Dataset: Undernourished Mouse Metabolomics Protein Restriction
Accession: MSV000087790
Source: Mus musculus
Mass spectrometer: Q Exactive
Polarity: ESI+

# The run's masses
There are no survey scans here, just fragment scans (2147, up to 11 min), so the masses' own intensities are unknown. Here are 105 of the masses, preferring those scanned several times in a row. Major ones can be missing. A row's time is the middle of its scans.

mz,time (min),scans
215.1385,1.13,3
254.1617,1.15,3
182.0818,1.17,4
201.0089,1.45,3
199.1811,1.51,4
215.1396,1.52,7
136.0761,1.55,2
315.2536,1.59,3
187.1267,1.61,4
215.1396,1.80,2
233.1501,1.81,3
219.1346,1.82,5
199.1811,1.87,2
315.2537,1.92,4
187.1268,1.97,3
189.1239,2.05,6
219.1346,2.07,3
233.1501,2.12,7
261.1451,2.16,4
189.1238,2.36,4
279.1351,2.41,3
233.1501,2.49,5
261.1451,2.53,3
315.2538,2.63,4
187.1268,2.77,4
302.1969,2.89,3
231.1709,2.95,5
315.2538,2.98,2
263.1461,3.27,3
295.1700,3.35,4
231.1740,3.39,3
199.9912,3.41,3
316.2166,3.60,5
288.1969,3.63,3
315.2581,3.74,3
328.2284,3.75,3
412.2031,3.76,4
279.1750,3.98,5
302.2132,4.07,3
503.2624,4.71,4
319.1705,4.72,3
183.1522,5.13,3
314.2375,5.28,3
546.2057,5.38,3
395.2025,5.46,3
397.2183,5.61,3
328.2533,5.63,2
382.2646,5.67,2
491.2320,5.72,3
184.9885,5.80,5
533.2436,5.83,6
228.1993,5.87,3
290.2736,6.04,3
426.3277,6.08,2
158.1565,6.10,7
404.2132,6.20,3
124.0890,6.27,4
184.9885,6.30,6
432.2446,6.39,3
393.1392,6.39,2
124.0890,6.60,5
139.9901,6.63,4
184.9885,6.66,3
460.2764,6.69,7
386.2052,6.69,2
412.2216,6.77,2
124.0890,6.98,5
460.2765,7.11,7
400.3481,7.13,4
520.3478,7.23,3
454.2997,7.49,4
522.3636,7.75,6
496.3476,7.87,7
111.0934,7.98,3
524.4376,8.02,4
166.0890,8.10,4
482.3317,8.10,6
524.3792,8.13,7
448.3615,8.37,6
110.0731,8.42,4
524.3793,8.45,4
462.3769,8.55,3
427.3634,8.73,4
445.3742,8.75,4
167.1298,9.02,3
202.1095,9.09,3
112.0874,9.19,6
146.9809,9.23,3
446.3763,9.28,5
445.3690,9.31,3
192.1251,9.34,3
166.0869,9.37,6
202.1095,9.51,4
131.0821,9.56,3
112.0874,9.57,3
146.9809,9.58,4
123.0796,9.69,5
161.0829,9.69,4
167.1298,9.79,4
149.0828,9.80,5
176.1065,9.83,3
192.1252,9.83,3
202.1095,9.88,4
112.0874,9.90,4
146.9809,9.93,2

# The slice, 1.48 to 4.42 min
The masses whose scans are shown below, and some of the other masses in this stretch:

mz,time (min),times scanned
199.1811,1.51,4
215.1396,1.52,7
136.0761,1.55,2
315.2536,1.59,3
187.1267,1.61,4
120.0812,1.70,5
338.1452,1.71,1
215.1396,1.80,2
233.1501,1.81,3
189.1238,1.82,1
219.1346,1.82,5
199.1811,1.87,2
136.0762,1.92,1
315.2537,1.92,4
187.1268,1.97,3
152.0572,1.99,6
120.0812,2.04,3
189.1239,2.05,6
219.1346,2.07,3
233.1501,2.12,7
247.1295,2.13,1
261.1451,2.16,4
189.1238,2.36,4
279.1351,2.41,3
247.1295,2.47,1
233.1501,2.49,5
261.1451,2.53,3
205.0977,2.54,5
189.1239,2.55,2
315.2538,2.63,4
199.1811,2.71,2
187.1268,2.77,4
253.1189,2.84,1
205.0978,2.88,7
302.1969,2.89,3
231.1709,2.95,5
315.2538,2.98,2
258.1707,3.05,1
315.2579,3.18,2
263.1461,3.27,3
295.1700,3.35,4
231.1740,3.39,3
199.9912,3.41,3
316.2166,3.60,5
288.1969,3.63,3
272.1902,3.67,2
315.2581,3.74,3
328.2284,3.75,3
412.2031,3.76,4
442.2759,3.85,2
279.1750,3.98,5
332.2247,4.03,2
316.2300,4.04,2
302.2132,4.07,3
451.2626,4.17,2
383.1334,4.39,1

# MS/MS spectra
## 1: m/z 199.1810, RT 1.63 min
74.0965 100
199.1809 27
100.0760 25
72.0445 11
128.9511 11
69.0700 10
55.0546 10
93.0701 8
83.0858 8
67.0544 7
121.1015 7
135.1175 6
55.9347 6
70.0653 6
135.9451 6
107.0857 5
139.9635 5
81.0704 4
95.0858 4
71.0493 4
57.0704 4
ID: C11H23N2O+; most likely C11H22N2O as [M+H]+. No structure assigned. Estimated probability 0.92. Class: Organic carbonic acids and derivatives.
Possible structures for C11H22N2O [M+H]+ (probability): 3-cyclohexyl-1,1-diethylurea, CCN(CC)C(=O)NC1CCCCC1 (0.20) | something else (0.80)
Peaks: m/z 55.0546 C4H7+ | m/z 67.0544 C5H7+ | m/z 69.0700 C5H9+ | m/z 70.0653 C4H8N+ | m/z 71.0493 C4H7O+ | m/z 72.0445 C3H6NO+ | m/z 74.0965 C4H12N+ | m/z 81.0704 C6H9+ | m/z 83.0858 C6H11+ | m/z 93.0701 C7H9+ | m/z 95.0858 C7H11+ | m/z 100.0760 C5H10NO+ | m/z 107.0857 C8H11+ | m/z 121.1015 C9H13+ | m/z 135.1175 C10H15+ | m/z 199.1809 C11H23N2O+ precursor

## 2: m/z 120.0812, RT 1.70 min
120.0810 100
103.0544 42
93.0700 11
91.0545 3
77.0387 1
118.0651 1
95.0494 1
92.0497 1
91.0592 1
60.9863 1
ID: The ion is C8H10N+. Estimated probability 1.00.
Peaks: m/z 91.0545 C7H7+ | m/z 93.0700 C7H9+ | m/z 103.0544 C8H7+ | m/z 120.0810 C8H10N+ precursor

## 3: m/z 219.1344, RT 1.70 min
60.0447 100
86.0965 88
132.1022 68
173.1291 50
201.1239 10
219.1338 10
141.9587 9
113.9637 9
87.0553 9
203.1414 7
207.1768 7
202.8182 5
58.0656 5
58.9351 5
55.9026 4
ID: Level 2: Serylleucine | C9H18N2O4 | [M+H]+ | CC(C)CC(NC(=O)C(N)CO)C(=O)O Stereochemistry is not determined. (Organic acids and derivatives / Carboxylic acids and derivatives).
Peaks: m/z 60.0447 C2H6NO+ | m/z 86.0965 C5H12N+ | m/z 87.0553 C3H7N2O+ | m/z 132.1022 C6H14NO2+ | m/z 173.1291 C8H17N2O2+ | m/z 201.1239 C9H17N2O3+ | m/z 219.1338 C9H19N2O4+ precursor

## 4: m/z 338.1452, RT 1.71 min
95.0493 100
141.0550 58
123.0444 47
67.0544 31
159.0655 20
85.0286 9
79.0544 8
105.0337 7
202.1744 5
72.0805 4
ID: C13H24NO9+; most likely C13H20O9 as [M+NH4]+. No structure assigned. Estimated probability 0.99.
Peaks: m/z 67.0544 C5H7+ | m/z 79.0544 C6H7+ | m/z 85.0286 C4H5O2+ | m/z 95.0493 C6H7O+ | m/z 105.0337 C7H5O+ | m/z 123.0444 C7H7O2+ | m/z 141.0550 C7H9O3+ | m/z 159.0655 C7H11O4+

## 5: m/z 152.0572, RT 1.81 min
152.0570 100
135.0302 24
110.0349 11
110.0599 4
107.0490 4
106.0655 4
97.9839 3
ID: The ion is C5H6N5O+. Estimated probability 1.00. Class: Imidazopyrimidines.
Peaks: m/z 110.0349 C4H4N3O+ | m/z 135.0302 C5H3N4O+ | m/z 152.0570 C5H6N5O+ precursor

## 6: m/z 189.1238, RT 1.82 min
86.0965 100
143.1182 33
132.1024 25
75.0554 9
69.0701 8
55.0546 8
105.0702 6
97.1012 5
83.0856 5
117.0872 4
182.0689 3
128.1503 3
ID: C8H17N2O3+; most likely C8H16N2O3 as [M+H]+. No structure assigned. Estimated probability 0.96. Class: Carboxylic acids and derivatives.
Possible structures for C8H16N2O3 [M+H]+ (probability): Gly-Ile, CCC(C)C(NC(=O)CN)C(=O)O (0.15) | Gly-Leu, CC(C)CC(NC(=O)CN)C(=O)O (0.12) | something else (0.73)
Peaks: m/z 55.0546 C4H7+ | m/z 69.0701 C5H9+ | m/z 75.0554 C2H7N2O+ | m/z 83.0856 C6H11+ | m/z 86.0965 C5H12N+ | m/z 97.1012 C7H13+ | m/z 132.1024 C6H14NO2+ | m/z 143.1182 C7H15N2O+

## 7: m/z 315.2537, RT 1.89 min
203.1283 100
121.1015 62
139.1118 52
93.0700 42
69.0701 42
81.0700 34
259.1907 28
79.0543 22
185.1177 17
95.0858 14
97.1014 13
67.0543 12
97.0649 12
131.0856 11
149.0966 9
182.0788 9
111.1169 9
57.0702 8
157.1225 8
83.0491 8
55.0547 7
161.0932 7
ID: Level 2: Dibutyl sebacate | C18H34O4 | [M+H]+ | CCCCOC(=O)CCCCCCCCC(=O)OCCCC. Compound class: Lipids and lipid-like molecules > Fatty Acyls.
Peaks: m/z 55.0547 C4H7+ | m/z 57.0702 C4H9+ (*CCCC) | m/z 67.0543 C5H7+ | m/z 69.0701 C5H9+ | m/z 79.0543 C6H7+ | m/z 81.0700 C6H9+ | m/z 83.0491 C5H7O+ | m/z 93.0700 C7H9+ | m/z 95.0858 C7H11+ | m/z 97.0649 C6H9O+ | m/z 97.1014 C7H13+ | m/z 111.1169 C8H15+ | m/z 121.1015 C9H13+ | m/z 131.0856 C10H11+ | m/z 139.1118 C9H15O+ | m/z 149.0966 C10H13O+ | m/z 157.1225 C9H17O2+ (*CCCCC(=O)OCCCC) | m/z 185.1177 C10H17O3+ | m/z 203.1283 C10H19O4+ | m/z 259.1907 C14H27O4+ (*OC(=O)CCCCCCCCC(=O)OCCCC)

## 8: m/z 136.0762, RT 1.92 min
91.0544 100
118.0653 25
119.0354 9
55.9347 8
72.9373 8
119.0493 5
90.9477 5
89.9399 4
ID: The ion is C8H10NO+. Estimated probability 1.00. Class: Benzene and substituted derivatives.
Peaks: m/z 91.0544 C7H7+ | m/z 118.0653 C8H8N+ | m/z 119.0493 C8H7O+

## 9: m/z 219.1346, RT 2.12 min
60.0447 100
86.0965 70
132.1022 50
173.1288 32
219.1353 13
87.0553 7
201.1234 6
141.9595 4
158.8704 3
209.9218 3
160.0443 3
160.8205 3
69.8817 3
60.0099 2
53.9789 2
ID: Level 2: Serylleucine | C9H18N2O4 | [M+H]+ | CC(C)CC(NC(=O)C(N)CO)C(=O)O A positional isomer or stereoisomer could give the same spectrum. (Organic acids and derivatives / Carboxylic acids and derivatives).
Peaks: m/z 60.0447 C2H6NO+ | m/z 86.0965 C5H12N+ | m/z 87.0553 C3H7N2O+ | m/z 132.1022 C6H14NO2+ | m/z 173.1288 C8H17N2O2+ | m/z 201.1234 C9H17N2O3+ | m/z 219.1353 C9H19N2O4+ precursor

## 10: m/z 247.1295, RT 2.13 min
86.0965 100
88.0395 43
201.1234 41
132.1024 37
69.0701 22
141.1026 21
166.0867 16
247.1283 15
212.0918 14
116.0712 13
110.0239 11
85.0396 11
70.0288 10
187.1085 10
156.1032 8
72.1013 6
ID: [M+H]+ of C10H18N2O5. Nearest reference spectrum aspartylleucine, CC(C)CC(NC(=O)C(N)CC(=O)O)C(=O)O; the fit is partial, so an isomer is as likely. Belongs to Organic acids and derivatives > Carboxylic acids and derivatives.
Peaks: m/z 69.0701 C5H9+ | m/z 70.0288 C3H4NO+ | m/z 85.0396 C3H5N2O+ | m/z 86.0965 C5H12N+ | m/z 88.0395 C3H6NO2+ | m/z 110.0239 C5H4NO2+ | m/z 116.0712 C5H10NO2+ | m/z 132.1024 C6H14NO2+ | m/z 141.1026 C7H13N2O+ | m/z 156.1032 C8H14NO2+ | m/z 166.0867 C9H12NO2+ | m/z 187.1085 C8H15N2O3+ | m/z 201.1234 C9H17N2O3+ | m/z 212.0918 C10H14NO4+ | m/z 247.1283 C10H19N2O5+ precursor

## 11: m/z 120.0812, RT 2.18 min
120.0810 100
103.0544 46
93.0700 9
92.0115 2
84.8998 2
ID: The ion is C8H10N+. Estimated probability 1.00.
Peaks: m/z 93.0700 C7H9+ | m/z 103.0544 C8H7+ | m/z 120.0810 C8H10N+ precursor

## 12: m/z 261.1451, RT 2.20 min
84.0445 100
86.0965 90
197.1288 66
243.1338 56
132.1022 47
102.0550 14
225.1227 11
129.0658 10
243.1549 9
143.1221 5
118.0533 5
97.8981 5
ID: C11H21N2O5+; most likely C11H20N2O5 as [M+H]+. No structure assigned. Estimated probability 0.98. Class: Carboxylic acids and derivatives.
Possible structures for C11H20N2O5 [M+H]+ (probability): glutamylisoleucine, CCC(C)C(NC(=O)C(N)CCC(=O)O)C(=O)O (0.43) | Glu-Leu, CC(C)CC(NC(=O)C(N)CCC(=O)O)C(=O)O (0.03) | gamma-Glu-Ile, CCC(C)C(NC(=O)CCC(N)C(=O)O)C(=O)O (0.03) | something else (0.51)
Peaks: m/z 84.0445 C4H6NO+ | m/z 86.0965 C5H12N+ | m/z 102.0550 C4H8NO2+ | m/z 129.0658 C5H9N2O2+ | m/z 132.1022 C6H14NO2+ | m/z 197.1288 C10H17N2O2+ | m/z 243.1338 C11H19N2O4+

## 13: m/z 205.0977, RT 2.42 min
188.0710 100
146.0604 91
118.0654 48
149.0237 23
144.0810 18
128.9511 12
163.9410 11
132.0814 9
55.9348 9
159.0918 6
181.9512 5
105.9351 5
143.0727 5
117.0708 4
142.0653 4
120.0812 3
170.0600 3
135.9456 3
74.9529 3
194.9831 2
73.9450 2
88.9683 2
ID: [M+H]+, C11H12N2O2, NC(Cc1c[nH]c2ccccc12)C(=O)O, Tryptophan [level 2] Could also be O=C(O)CNCc1c[nH]c2ccccc12. Belongs to Organoheterocyclic compounds > Indoles and derivatives.
Peaks: m/z 118.0654 C8H8N+ | m/z 132.0814 C9H10N+ | m/z 142.0653 C10H8N+ | m/z 144.0810 C10H10N+ | m/z 146.0604 C9H8NO+ | m/z 159.0918 C10H11N2+ | m/z 170.0600 C11H8NO+ | m/z 188.0710 C11H10NO2+

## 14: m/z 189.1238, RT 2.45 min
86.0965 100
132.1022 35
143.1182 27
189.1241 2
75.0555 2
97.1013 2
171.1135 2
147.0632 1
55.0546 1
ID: C8H17N2O3+; most likely C8H16N2O3 as [M+H]+. No structure assigned. Estimated probability 0.98. Class: Carboxylic acids and derivatives.
Possible structures for C8H16N2O3 [M+H]+ (probability): Gly-Ile, CCC(C)C(NC(=O)CN)C(=O)O (0.16) | Gly-Leu, CC(C)CC(NC(=O)CN)C(=O)O (0.12) | something else (0.72)
Peaks: m/z 86.0965 C5H12N+ | m/z 132.1022 C6H14NO2+ | m/z 143.1182 C7H15N2O+ | m/z 189.1241 C8H17N2O3+ precursor

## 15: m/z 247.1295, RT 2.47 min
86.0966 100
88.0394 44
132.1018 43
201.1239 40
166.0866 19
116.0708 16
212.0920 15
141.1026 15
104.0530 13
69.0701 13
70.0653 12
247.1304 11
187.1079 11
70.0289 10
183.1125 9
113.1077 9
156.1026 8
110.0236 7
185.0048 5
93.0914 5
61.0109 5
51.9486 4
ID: Tentative: aspartylleucine (C10H18N2O5, [M+H]+), CC(C)CC(NC(=O)C(N)CC(=O)O)C(=O)O, or a close isomer. (Organic acids and derivatives / Carboxylic acids and derivatives).
Peaks: m/z 69.0701 C5H9+ | m/z 70.0289 C3H4NO+ | m/z 70.0653 C4H8N+ | m/z 86.0966 C5H12N+ | m/z 88.0394 C3H6NO2+ | m/z 110.0236 C5H4NO2+ | m/z 113.1077 C6H13N2+ | m/z 116.0708 C5H10NO2+ | m/z 132.1018 C6H14NO2+ | m/z 141.1026 C7H13N2O+ | m/z 156.1026 C8H14NO2+ | m/z 166.0866 C9H12NO2+ | m/z 183.1125 C9H15N2O2+ | m/z 187.1079 C8H15N2O3+ | m/z 201.1239 C9H17N2O3+ | m/z 212.0920 C10H14NO4+ | m/z 247.1304 C10H19N2O5+ precursor

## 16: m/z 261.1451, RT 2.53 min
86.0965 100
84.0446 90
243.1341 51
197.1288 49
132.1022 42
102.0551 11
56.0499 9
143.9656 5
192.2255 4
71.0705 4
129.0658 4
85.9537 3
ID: C11H21N2O5+; most likely C11H20N2O5 as [M+H]+. No structure assigned. Estimated probability 0.98. Class: Carboxylic acids and derivatives.
Possible structures for C11H20N2O5 [M+H]+ (probability): glutamylisoleucine, CCC(C)C(NC(=O)C(N)CCC(=O)O)C(=O)O (0.43) | Glu-Leu, CC(C)CC(NC(=O)C(N)CCC(=O)O)C(=O)O (0.03) | gamma-Glu-Ile, CCC(C)C(NC(=O)CCC(N)C(=O)O)C(=O)O (0.03) | something else (0.51)
Peaks: m/z 56.0499 C3H6N+ | m/z 84.0446 C4H6NO+ | m/z 86.0965 C5H12N+ | m/z 102.0551 C4H8NO2+ | m/z 132.1022 C6H14NO2+ | m/z 197.1288 C10H17N2O2+ | m/z 243.1341 C11H19N2O4+

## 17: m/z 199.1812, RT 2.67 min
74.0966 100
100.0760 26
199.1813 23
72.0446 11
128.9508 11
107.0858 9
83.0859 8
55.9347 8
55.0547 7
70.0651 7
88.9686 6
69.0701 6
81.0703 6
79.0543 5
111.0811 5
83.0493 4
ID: C11H23N2O+; most likely C11H22N2O as [M+H]+. No structure assigned. Estimated probability 0.93. Class: Organic carbonic acids and derivatives.
Possible structures for C11H22N2O [M+H]+ (probability): 3-cyclohexyl-1,1-diethylurea, CCN(CC)C(=O)NC1CCCCC1 (0.20) | something else (0.80)
Peaks: m/z 55.0547 C4H7+ | m/z 69.0701 C5H9+ | m/z 70.0651 C4H8N+ | m/z 72.0446 C3H6NO+ | m/z 74.0966 C4H12N+ | m/z 79.0543 C6H7+ | m/z 81.0703 C6H9+ | m/z 83.0493 C5H7O+ | m/z 83.0859 C6H11+ | m/z 100.0760 C5H10NO+ | m/z 107.0858 C8H11+ | m/z 111.0811 C7H11O+ | m/z 199.1813 C11H23N2O+ precursor

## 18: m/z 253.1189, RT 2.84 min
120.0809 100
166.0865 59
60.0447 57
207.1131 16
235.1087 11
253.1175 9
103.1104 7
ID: [M+H]+ of C12H16N2O4: Ser-phe, NC(CO)C(=O)NC(Cc1ccccc1)C(=O)O, or an isomer much like it. Estimated probability 0.93. Class: Carboxylic acids and derivatives.
Peaks: m/z 60.0447 C2H6NO+ | m/z 120.0809 C8H10N+ | m/z 166.0865 C9H12NO2+ | m/z 207.1131 C11H15N2O2+ | m/z 235.1087 C12H15N2O3+ | m/z 253.1175 C12H17N2O4+ precursor

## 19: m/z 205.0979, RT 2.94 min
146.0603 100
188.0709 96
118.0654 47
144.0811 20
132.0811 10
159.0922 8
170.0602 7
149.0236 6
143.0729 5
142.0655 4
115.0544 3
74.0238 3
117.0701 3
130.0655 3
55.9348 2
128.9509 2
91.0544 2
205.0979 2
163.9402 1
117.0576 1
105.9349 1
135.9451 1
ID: [M+H]+ of Tryptophan (C11H12N2O2); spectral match. c1[nH]c2ccccc2c1CC(N)C(=O)O. (Organoheterocyclic compounds > Indoles and derivatives).
Peaks: m/z 74.0238 C2H4NO2+ | m/z 91.0544 C7H7+ | m/z 115.0544 C9H7+ | m/z 117.0701 C9H9+ | m/z 118.0654 C8H8N+ (*c1c[nH]c2ccccc12) | m/z 130.0655 C9H8N+ indolylmethyl (quinolinium) | m/z 132.0811 C9H10N+ (*Cc1c[nH]c2ccccc12) | m/z 142.0655 C10H8N+ | m/z 144.0811 C10H10N+ | m/z 146.0603 C9H8NO+ | m/z 159.0922 C10H11N2+ tryptophan immonium | m/z 170.0602 C11H8NO+ | m/z 188.0709 C11H10NO2+ | m/z 205.0979 C11H13N2O2+ precursor

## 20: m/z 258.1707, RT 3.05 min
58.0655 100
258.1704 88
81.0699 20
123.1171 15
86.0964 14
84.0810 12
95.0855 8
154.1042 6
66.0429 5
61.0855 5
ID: C13H24NO4+; most likely C13H23NO4 as [M+H]+. No structure assigned. Estimated probability 0.97.
Possible structures for C13H23NO4 [M+H]+ (probability): 4-oxo-4-(2,2,6,6-tetramethylpiperidin-4-yl)oxybutanoic acid, CC1(C)CC(OC(=O)CCC(=O)O)CC(C)(C)N1 (0.39) | COC(=O)CC(=O)OC1CC(C)(C)NC(C)(C)C1 (0.07) | something else (0.54)
Peaks: m/z 58.0655 C3H8N+ | m/z 81.0699 C6H9+ | m/z 84.0810 C5H10N+ | m/z 86.0964 C5H12N+ | m/z 95.0855 C7H11+ | m/z 123.1171 C9H15+ | m/z 258.1704 C13H24NO4+ precursor

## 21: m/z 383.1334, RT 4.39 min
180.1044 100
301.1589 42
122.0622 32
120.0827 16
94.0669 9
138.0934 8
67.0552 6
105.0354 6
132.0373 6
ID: Ion C20H20FN4OS+; neutral C20H19FN4OS, RDBE 13; structure open.
Peaks: m/z 67.0552 C5H7+ | m/z 94.0669 C3H9FNO+ | m/z 120.0827 C5H11FNO+

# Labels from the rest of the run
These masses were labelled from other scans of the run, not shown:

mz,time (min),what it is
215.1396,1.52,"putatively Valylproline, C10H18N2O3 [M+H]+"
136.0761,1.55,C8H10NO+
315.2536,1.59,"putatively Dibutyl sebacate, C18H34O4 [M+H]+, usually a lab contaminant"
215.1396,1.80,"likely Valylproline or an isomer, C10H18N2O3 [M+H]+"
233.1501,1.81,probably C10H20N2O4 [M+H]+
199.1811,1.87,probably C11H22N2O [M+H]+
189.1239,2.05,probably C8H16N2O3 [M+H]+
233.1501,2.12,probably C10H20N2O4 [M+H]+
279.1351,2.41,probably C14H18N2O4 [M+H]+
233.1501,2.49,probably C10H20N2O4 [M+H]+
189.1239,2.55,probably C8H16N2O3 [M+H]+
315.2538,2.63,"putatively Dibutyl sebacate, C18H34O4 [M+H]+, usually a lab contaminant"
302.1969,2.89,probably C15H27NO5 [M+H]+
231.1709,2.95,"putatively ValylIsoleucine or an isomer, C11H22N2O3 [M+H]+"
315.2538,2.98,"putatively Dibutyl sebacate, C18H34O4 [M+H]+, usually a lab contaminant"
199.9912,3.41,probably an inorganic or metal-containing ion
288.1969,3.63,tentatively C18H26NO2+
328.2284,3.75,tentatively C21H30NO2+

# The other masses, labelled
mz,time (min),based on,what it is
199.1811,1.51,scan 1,probably C11H22N2O [M+H]+
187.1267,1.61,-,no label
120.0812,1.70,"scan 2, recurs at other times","C8H10N+ (perhaps background, or a peak's tail)"
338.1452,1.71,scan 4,probably C13H20O9 [M+NH4]+
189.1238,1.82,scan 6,probably C8H16N2O3 [M+H]+
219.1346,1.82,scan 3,"putatively Serylleucine or an isomer, C9H18N2O4 [M+H]+"
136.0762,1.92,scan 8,C8H10NO+
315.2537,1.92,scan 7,"putatively Dibutyl sebacate, C18H34O4 [M+H]+, usually a lab contaminant"
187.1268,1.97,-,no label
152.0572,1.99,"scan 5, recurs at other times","C5H6N5O+ (perhaps background, or a peak's tail)"
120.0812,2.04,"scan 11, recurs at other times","C8H10N+ (perhaps background, or a peak's tail)"
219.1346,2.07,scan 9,"putatively Serylleucine or an isomer, C9H18N2O4 [M+H]+"
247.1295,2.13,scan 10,"tentatively aspartylleucine or an isomer, C10H18N2O5 [M+H]+"
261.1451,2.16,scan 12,probably C11H20N2O5 [M+H]+
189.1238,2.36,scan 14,probably C8H16N2O3 [M+H]+
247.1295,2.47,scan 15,"tentatively aspartylleucine or an isomer, C10H18N2O5 [M+H]+"
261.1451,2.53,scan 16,probably C11H20N2O5 [M+H]+
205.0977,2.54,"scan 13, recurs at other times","putatively Tryptophan or an isomer, C11H12N2O2 [M+H]+ (perhaps background, or a peak's tail)"
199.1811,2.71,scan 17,probably C11H22N2O [M+H]+
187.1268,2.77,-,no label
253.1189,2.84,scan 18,"Ser-phe or an isomer, C12H16N2O4 [M+H]+"
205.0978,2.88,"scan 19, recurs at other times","putatively Tryptophan, C11H12N2O2 [M+H]+ (perhaps background, or a peak's tail)"
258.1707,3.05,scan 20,probably C13H23NO4 [M+H]+
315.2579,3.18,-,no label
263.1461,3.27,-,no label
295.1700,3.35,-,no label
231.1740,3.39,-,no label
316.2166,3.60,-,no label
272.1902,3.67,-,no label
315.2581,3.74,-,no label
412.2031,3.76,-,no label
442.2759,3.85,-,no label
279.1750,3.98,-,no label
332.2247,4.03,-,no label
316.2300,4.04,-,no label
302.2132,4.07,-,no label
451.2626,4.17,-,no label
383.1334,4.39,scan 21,C20H20FN4OS+